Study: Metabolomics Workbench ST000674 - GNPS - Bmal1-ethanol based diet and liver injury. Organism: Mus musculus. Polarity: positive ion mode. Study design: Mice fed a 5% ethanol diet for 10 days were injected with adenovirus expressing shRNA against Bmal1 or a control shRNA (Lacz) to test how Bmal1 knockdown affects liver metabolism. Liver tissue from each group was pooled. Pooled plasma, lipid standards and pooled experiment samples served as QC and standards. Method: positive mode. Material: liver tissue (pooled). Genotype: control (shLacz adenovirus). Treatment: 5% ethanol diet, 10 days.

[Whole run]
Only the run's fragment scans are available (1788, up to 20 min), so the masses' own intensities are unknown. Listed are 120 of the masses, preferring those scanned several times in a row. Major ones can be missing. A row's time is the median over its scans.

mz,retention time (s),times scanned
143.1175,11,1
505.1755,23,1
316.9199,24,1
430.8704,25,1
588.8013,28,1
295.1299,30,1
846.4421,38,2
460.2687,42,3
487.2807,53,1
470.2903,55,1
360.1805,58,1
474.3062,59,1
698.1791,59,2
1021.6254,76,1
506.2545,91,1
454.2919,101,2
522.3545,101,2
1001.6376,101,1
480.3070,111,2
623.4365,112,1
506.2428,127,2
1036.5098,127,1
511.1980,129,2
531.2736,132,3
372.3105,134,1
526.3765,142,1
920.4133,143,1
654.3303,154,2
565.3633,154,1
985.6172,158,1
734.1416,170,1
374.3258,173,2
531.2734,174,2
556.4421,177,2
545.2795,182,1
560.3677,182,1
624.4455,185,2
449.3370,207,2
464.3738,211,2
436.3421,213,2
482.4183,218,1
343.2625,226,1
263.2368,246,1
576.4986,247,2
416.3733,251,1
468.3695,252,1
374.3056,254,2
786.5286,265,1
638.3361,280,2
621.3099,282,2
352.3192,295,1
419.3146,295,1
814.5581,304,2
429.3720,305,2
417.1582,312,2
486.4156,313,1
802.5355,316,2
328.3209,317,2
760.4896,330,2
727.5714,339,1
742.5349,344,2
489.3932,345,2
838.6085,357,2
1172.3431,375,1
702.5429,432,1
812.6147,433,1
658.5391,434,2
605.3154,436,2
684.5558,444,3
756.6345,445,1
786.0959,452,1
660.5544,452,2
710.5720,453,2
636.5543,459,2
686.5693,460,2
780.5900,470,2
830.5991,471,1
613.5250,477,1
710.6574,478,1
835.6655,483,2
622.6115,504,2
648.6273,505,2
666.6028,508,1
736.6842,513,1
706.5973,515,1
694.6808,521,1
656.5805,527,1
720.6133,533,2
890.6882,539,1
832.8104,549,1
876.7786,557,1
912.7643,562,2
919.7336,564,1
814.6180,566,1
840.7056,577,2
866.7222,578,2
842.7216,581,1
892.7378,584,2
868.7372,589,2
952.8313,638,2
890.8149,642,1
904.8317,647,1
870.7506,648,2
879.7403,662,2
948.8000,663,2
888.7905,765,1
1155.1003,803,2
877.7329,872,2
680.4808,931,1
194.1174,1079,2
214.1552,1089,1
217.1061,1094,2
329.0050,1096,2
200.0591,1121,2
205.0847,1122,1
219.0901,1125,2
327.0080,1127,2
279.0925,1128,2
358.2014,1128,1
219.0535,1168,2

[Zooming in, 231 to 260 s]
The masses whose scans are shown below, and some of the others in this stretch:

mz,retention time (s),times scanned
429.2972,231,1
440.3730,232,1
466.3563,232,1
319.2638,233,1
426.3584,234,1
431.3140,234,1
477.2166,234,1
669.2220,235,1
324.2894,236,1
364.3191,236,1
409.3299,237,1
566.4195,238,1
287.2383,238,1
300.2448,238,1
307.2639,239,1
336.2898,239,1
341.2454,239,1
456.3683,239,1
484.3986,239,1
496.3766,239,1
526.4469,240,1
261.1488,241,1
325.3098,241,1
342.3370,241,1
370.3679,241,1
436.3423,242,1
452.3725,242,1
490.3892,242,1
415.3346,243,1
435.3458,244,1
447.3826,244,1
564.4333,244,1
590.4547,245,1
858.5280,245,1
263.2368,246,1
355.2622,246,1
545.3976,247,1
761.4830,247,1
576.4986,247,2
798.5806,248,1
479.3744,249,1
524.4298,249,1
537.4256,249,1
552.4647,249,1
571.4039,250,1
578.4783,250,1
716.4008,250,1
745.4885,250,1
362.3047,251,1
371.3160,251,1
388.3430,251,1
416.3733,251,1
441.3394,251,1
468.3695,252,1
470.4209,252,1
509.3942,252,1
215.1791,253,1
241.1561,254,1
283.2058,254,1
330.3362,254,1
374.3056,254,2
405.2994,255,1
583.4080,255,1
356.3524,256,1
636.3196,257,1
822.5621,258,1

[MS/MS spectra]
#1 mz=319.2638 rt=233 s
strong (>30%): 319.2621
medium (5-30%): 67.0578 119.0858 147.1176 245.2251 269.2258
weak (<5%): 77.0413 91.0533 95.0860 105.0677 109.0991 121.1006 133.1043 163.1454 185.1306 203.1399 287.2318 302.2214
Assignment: The ion is C21H35O2+.

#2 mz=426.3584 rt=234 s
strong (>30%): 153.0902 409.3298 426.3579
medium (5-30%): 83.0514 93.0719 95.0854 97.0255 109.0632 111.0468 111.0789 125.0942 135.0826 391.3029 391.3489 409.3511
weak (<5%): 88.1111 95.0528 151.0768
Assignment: Formula candidates: C25H48NO4+ 0.76. If C25H48NO4+: fragments: 409.3298 C25H45O4+, 153.0902 C9H13O2+, 95.0854 C7H11+. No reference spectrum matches.

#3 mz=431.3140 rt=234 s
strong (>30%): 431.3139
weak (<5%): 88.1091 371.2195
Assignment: Tentative composition C25H44NaO4+. Another ion of the same compound would help confirm this.

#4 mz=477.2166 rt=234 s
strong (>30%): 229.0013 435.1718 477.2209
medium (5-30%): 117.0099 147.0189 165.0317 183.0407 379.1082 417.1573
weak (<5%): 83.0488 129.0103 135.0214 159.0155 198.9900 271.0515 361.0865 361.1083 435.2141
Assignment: Tentative composition C22H39O7P2+. Class: Benzene and substituted derivatives.
Fragment ions: 165.0317: C5H10O4P+; 229.0013: C5H11O6P2+; 379.1082: C15H25O7P2+ loss of C7H14; 417.1573: C19H31O6P2+ loss of C3H8O; 435.1718: C19H33O7P2+ loss of C3H6; 477.2209: C22H39O7P2+ precursor

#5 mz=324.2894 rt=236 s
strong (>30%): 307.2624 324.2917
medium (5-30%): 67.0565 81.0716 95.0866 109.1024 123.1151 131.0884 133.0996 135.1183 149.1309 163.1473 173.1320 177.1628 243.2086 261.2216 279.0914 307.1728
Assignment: Tentative composition C20H38NO2+. This scan alone may not settle the call.
Fragment ions: 95.0866: C7H11+; 163.1473: C12H19+; 173.1320: C13H17+; 177.1628: C13H21+; 261.2216: C18H29O+; 307.2624: C20H35O2+ loss of NH3; 324.2917: C20H38NO2+ precursor

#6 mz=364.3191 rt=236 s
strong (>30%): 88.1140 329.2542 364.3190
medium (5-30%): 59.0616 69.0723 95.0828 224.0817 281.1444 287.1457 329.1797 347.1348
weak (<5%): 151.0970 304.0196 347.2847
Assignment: The ion is C21H43NNaO2+. Another ion of the same compound would help confirm this.

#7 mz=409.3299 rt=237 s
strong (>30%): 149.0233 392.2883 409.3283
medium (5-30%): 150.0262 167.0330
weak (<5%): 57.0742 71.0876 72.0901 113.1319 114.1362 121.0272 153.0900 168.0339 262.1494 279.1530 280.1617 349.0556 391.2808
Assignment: Tentative composition C23H46NaO4+. Another ion of the same compound would help confirm this.

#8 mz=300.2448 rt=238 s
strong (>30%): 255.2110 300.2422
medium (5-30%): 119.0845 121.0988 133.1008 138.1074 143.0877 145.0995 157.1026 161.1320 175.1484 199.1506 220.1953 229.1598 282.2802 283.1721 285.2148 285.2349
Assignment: Low-mass fragments fit 161.1320 C12H17+, 133.1008 C10H13+. No confident formula. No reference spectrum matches.

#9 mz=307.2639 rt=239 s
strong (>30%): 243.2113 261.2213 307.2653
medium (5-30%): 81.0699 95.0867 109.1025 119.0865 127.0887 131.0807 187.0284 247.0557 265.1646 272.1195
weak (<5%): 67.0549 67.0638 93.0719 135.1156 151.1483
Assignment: Probably FA 18:3 ethyl ester, C20H34O2, as [M+H]+.
Fragment ions: 67.0549: C5H7+; 81.0699: C6H9+; 95.0867: C7H11+; 119.0865: C9H11+; 151.1483: C11H19+; 243.2113: C18H27+; 261.2213: C18H29O+ loss of C2H6O; 307.2653: C20H35O2+ precursor

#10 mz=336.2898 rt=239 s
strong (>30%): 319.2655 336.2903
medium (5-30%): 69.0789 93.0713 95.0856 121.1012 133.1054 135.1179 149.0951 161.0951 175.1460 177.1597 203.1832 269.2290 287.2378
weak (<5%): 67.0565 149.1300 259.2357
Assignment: Neutral losses: NH3 to 319.2655. Formula candidates: C21H38NO2+ 0.85. If C21H38NO2+: assigned product ions: 319.2655 C21H35O2+, 287.2378 C20H31O+, 161.0951 C11H13O+, 135.1179 C10H15+, 121.1012 C9H13+, 95.0856 C7H11+. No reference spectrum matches.

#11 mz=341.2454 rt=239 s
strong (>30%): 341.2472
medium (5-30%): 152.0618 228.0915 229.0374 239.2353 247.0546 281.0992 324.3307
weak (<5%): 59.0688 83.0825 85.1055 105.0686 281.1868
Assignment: Tentative composition C21H34NaO2+. Another ion of the same compound would help confirm this.

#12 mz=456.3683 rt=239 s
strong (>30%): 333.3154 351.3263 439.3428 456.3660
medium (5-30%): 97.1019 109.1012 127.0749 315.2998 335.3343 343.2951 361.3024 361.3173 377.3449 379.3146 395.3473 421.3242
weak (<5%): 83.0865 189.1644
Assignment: C26H50NO5+; most likely C26H46O5 as [M+NH4]+. No structure assigned.
Fragment ions: 83.0865: C6H11+; 97.1019: C7H13+; 109.1012: C8H13+; 127.0749: C7H11O2+; 189.1644: C14H21+; 333.3154: C23H41O+; 351.3263: C23H43O2+; 439.3428: C26H47O5+ loss of NH3; 456.3660: C26H50NO5+ precursor
Possible structures for C26H46O5 [M+NH4]+ (probability): CCCCCCCCCCCCCCCCCC=C1CC(CO)(COC(C)=O)OC1=O, p=46%; not listed, p=54%

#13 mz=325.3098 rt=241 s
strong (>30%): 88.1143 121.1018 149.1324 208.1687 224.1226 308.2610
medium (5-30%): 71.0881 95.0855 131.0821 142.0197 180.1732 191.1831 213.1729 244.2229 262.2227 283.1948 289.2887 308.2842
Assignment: Neutral losses: NH3 to 308.2842, 2 H2O to 289.2887. Low-mass fragments fit 121.1018 C9H13+, 95.0855 C7H11+. No confident formula. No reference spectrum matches.

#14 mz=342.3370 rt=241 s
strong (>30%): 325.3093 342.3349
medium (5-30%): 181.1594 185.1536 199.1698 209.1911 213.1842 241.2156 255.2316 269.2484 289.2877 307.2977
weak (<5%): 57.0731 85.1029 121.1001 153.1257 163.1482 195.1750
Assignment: The ion is C21H44NO2+.
Fragment ions: 163.1482: C12H19+; 181.1594: C12H21O+; 185.1536: C11H21O2+; 199.1698: C12H23O2+; 213.1842: C13H25O2+; 241.2156: C15H29O2+; 255.2316: C16H31O2+ loss of C5H13N; 269.2484: C17H33O2+ loss of C4H11N; 289.2877: C21H37+ loss of 2 H2O + NH3; 325.3093: C21H41O2+ loss of NH3; 342.3349: C21H44NO2+ precursor

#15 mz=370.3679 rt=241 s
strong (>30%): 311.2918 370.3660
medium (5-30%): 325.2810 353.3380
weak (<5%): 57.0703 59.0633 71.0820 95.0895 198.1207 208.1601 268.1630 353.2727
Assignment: The ion is C23H48NO2+. This scan alone may not settle the call.

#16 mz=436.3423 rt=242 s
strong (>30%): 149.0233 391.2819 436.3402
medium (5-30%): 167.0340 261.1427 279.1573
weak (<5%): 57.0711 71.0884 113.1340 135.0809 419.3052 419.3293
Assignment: Tentative composition C26H46NO4+. This spectrum alone may not be enough to confirm it.

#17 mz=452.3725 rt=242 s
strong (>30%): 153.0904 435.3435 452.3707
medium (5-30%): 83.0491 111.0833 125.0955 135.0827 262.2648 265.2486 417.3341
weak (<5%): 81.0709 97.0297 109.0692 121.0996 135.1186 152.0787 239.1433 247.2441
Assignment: Tentative composition C27H50NO4+.

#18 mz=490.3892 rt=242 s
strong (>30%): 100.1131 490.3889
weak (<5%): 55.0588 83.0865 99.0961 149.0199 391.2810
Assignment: C30H52NO4+; most likely C30H51NO4 as [M+H]+. No structure assigned.
Fragment ions: 100.1131: C6H14N+; 490.3889: C30H52NO4+ precursor

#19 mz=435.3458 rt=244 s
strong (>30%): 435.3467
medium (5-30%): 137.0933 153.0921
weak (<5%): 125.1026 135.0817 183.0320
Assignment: Tentative composition C27H47O4+. Another ion of the same compound would help confirm this.

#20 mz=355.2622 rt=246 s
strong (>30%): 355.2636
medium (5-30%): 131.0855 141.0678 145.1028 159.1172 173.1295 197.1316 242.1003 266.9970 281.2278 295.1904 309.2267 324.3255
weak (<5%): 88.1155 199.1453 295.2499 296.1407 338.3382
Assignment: Tentative composition C24H35O2+.

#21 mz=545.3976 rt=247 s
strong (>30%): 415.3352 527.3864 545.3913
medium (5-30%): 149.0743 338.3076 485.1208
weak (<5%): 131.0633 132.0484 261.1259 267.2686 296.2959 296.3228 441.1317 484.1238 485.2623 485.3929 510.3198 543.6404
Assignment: C29H57N2O5S+; most likely C29H56N2O5S as [M+H]+. No structure assigned. Class: Fatty Acyls.
Fragment ions: 149.0743: C5H13N2OS+; 338.3076: C21H40NO2+; 415.3352: C23H47N2O2S+; 527.3864: C29H55N2O4S+ loss of H2O
Possible structures for C29H56N2O5S [M+H]+ (probability): CCCCCCCCCCCCCCCCCC(=O)SCCNC(=O)CCNC(=O)C(O)C(C)(C)CO (in silico), p=17%; not listed, p=83%

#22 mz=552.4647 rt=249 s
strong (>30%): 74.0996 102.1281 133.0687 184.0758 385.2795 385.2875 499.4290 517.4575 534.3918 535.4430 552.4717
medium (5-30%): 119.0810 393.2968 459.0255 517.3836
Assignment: Low-mass fragments fit 119.0810 C4H11N2O2+, 102.1281 C6H16N+. No confident formula. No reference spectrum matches.

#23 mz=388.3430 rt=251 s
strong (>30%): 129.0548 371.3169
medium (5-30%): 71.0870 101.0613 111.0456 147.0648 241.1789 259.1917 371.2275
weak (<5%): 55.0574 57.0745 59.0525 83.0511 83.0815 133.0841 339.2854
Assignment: [M+NH4]+ of C22H42O4, probably Di(2-ethylhexyl) adipate, CCCCC(CC)COC(=O)CCCCC(=O)OCC(CC)CCCC. Class: Fatty Acyls.
Fragment ions: 129.0548: C6H9O3+; 147.0648: C6H11O4+; 259.1917: C14H27O4+ (*OC(=O)CCCCC(=O)OCC(CC)CCCC); 371.3169: C22H43O4+ loss of NH3
Possible structures for C22H42O4 [M+NH4]+ (probability): Di(2-ethylhexyl) adipate, CCCCC(CC)COC(=O)CCCCC(=O)OCC(CC)CCCC, p=85%; Dioctyl adipate, CCCCCCCCOC(=O)CCCCC(=O)OCCCCCCCC, p=7%; not listed, p=8%

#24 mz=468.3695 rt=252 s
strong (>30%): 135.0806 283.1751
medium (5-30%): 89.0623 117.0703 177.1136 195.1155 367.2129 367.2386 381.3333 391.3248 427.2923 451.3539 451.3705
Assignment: Tentative composition C27H50NO5+. This scan alone may not settle the call.

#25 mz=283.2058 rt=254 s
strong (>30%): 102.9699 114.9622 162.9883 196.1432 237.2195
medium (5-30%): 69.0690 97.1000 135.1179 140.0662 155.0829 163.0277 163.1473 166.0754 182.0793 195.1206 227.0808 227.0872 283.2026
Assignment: Low-mass fragments fit 135.1179 C10H15+, 69.0690 C5H9+. No confident formula. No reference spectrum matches.

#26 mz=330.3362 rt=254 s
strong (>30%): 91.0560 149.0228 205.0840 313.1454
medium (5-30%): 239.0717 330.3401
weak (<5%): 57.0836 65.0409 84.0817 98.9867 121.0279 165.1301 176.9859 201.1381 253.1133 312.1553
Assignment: Tentative composition C20H44NO2+. Some main peaks are unassigned, so the spectrum may be mixed.

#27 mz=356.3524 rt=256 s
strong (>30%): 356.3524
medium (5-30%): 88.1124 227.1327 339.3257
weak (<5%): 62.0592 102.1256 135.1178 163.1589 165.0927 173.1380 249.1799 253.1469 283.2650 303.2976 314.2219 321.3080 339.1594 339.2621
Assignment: The ion is C22H46NO2+.
Fragment ions: 62.0592: C2H8NO+; 88.1124: C5H14N+; 135.1178: C10H15+; 283.2650: C18H35O2+ loss of C4H11N; 339.3257: C22H43O2+ loss of NH3; 356.3524: C22H46NO2+ precursor
Possible structures for C22H45NO2 [M+H]+ (probability): N-hexyl-16-hydroxyhexadecanamide, CCCCCCNC(=O)CCCCCCCCCCCCCCCO, p=15%; not listed, p=85%

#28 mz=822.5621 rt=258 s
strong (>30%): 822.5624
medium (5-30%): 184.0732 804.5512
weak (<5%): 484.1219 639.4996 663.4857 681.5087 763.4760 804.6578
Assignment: Probably PC 38:6;O, C46H80NO9P, as [M+H]+.
Fragment ions: 184.0732: C5H15NO4P+; 804.5512: C46H79NO8P+ loss of H2O; 822.5624: C46H81NO9P+ precursor

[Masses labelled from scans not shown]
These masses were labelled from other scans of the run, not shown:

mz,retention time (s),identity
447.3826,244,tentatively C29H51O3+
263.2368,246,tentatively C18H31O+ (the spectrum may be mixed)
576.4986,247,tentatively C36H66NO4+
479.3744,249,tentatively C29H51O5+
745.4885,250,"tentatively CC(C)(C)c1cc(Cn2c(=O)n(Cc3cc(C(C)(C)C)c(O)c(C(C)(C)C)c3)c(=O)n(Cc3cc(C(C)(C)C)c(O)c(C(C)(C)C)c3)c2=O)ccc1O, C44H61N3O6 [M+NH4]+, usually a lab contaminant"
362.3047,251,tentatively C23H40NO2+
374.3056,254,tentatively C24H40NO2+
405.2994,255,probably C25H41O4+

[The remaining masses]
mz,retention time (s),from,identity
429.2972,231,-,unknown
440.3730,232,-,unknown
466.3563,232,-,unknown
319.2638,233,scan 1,probably C21H35O2+
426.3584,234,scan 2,unknown
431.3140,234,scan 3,tentatively C25H44NaO4+
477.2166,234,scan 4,tentatively C22H39O7P2+
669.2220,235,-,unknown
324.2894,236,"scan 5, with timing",probably [M+NH4]+ of the molecule that gives 307.2639 (likely FA 18:3 ethyl ester)
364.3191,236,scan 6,probably C21H43NNaO2+
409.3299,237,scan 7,tentatively C23H46NaO4+
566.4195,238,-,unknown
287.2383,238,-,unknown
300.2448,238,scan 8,unknown
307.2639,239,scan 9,"likely FA 18:3 ethyl ester, C20H34O2 [M+H]+"
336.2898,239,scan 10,unknown
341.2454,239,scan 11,tentatively C21H34NaO2+
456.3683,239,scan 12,probably C26H46O5 [M+NH4]+
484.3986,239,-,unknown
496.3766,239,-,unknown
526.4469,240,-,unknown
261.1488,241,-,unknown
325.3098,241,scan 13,unknown
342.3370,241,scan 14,C21H44NO2+
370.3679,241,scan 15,probably C23H48NO2+
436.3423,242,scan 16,tentatively C26H46NO4+
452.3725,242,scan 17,tentatively C27H50NO4+
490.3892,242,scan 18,probably C30H51NO4 [M+H]+
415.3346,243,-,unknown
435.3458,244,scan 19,tentatively C27H47O4+
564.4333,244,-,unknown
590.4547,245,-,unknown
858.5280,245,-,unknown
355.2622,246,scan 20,tentatively C24H35O2+
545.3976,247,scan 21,probably C29H56N2O5S [M+H]+
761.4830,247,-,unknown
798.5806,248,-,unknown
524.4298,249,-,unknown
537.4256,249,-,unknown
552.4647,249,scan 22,unknown
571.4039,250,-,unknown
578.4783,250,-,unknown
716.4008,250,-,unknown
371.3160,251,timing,"probably [M+H]+ of the molecule that gives 388.3430 (likely Di(2-ethylhexyl) adipate), usually a lab contaminant"
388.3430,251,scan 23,"likely Di(2-ethylhexyl) adipate, C22H42O4 [M+NH4]+, usually a lab contaminant"
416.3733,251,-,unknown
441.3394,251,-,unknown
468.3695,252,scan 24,tentatively C27H50NO5+
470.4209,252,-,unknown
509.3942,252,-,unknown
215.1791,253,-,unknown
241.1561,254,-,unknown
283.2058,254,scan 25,unknown
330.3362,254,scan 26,tentatively C20H44NO2+ (the spectrum may be mixed)
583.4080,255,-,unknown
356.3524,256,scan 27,C22H46NO2+
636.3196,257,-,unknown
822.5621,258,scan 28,"likely PC 38:6;O, C46H80NO9P [M+H]+"

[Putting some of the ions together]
- At 239 s, 2 masses probably come from one molecule, likely FA 18:3 ethyl ester (C20H34O2): 307.2639 [M+H]+ and 324.2894 [M+NH4]+.
- At 251 s, 2 masses probably come from one molecule, likely Di(2-ethylhexyl) adipate (C22H42O4), usually a lab contaminant: 388.3430 [M+NH4]+ and 371.3160 [M+H]+.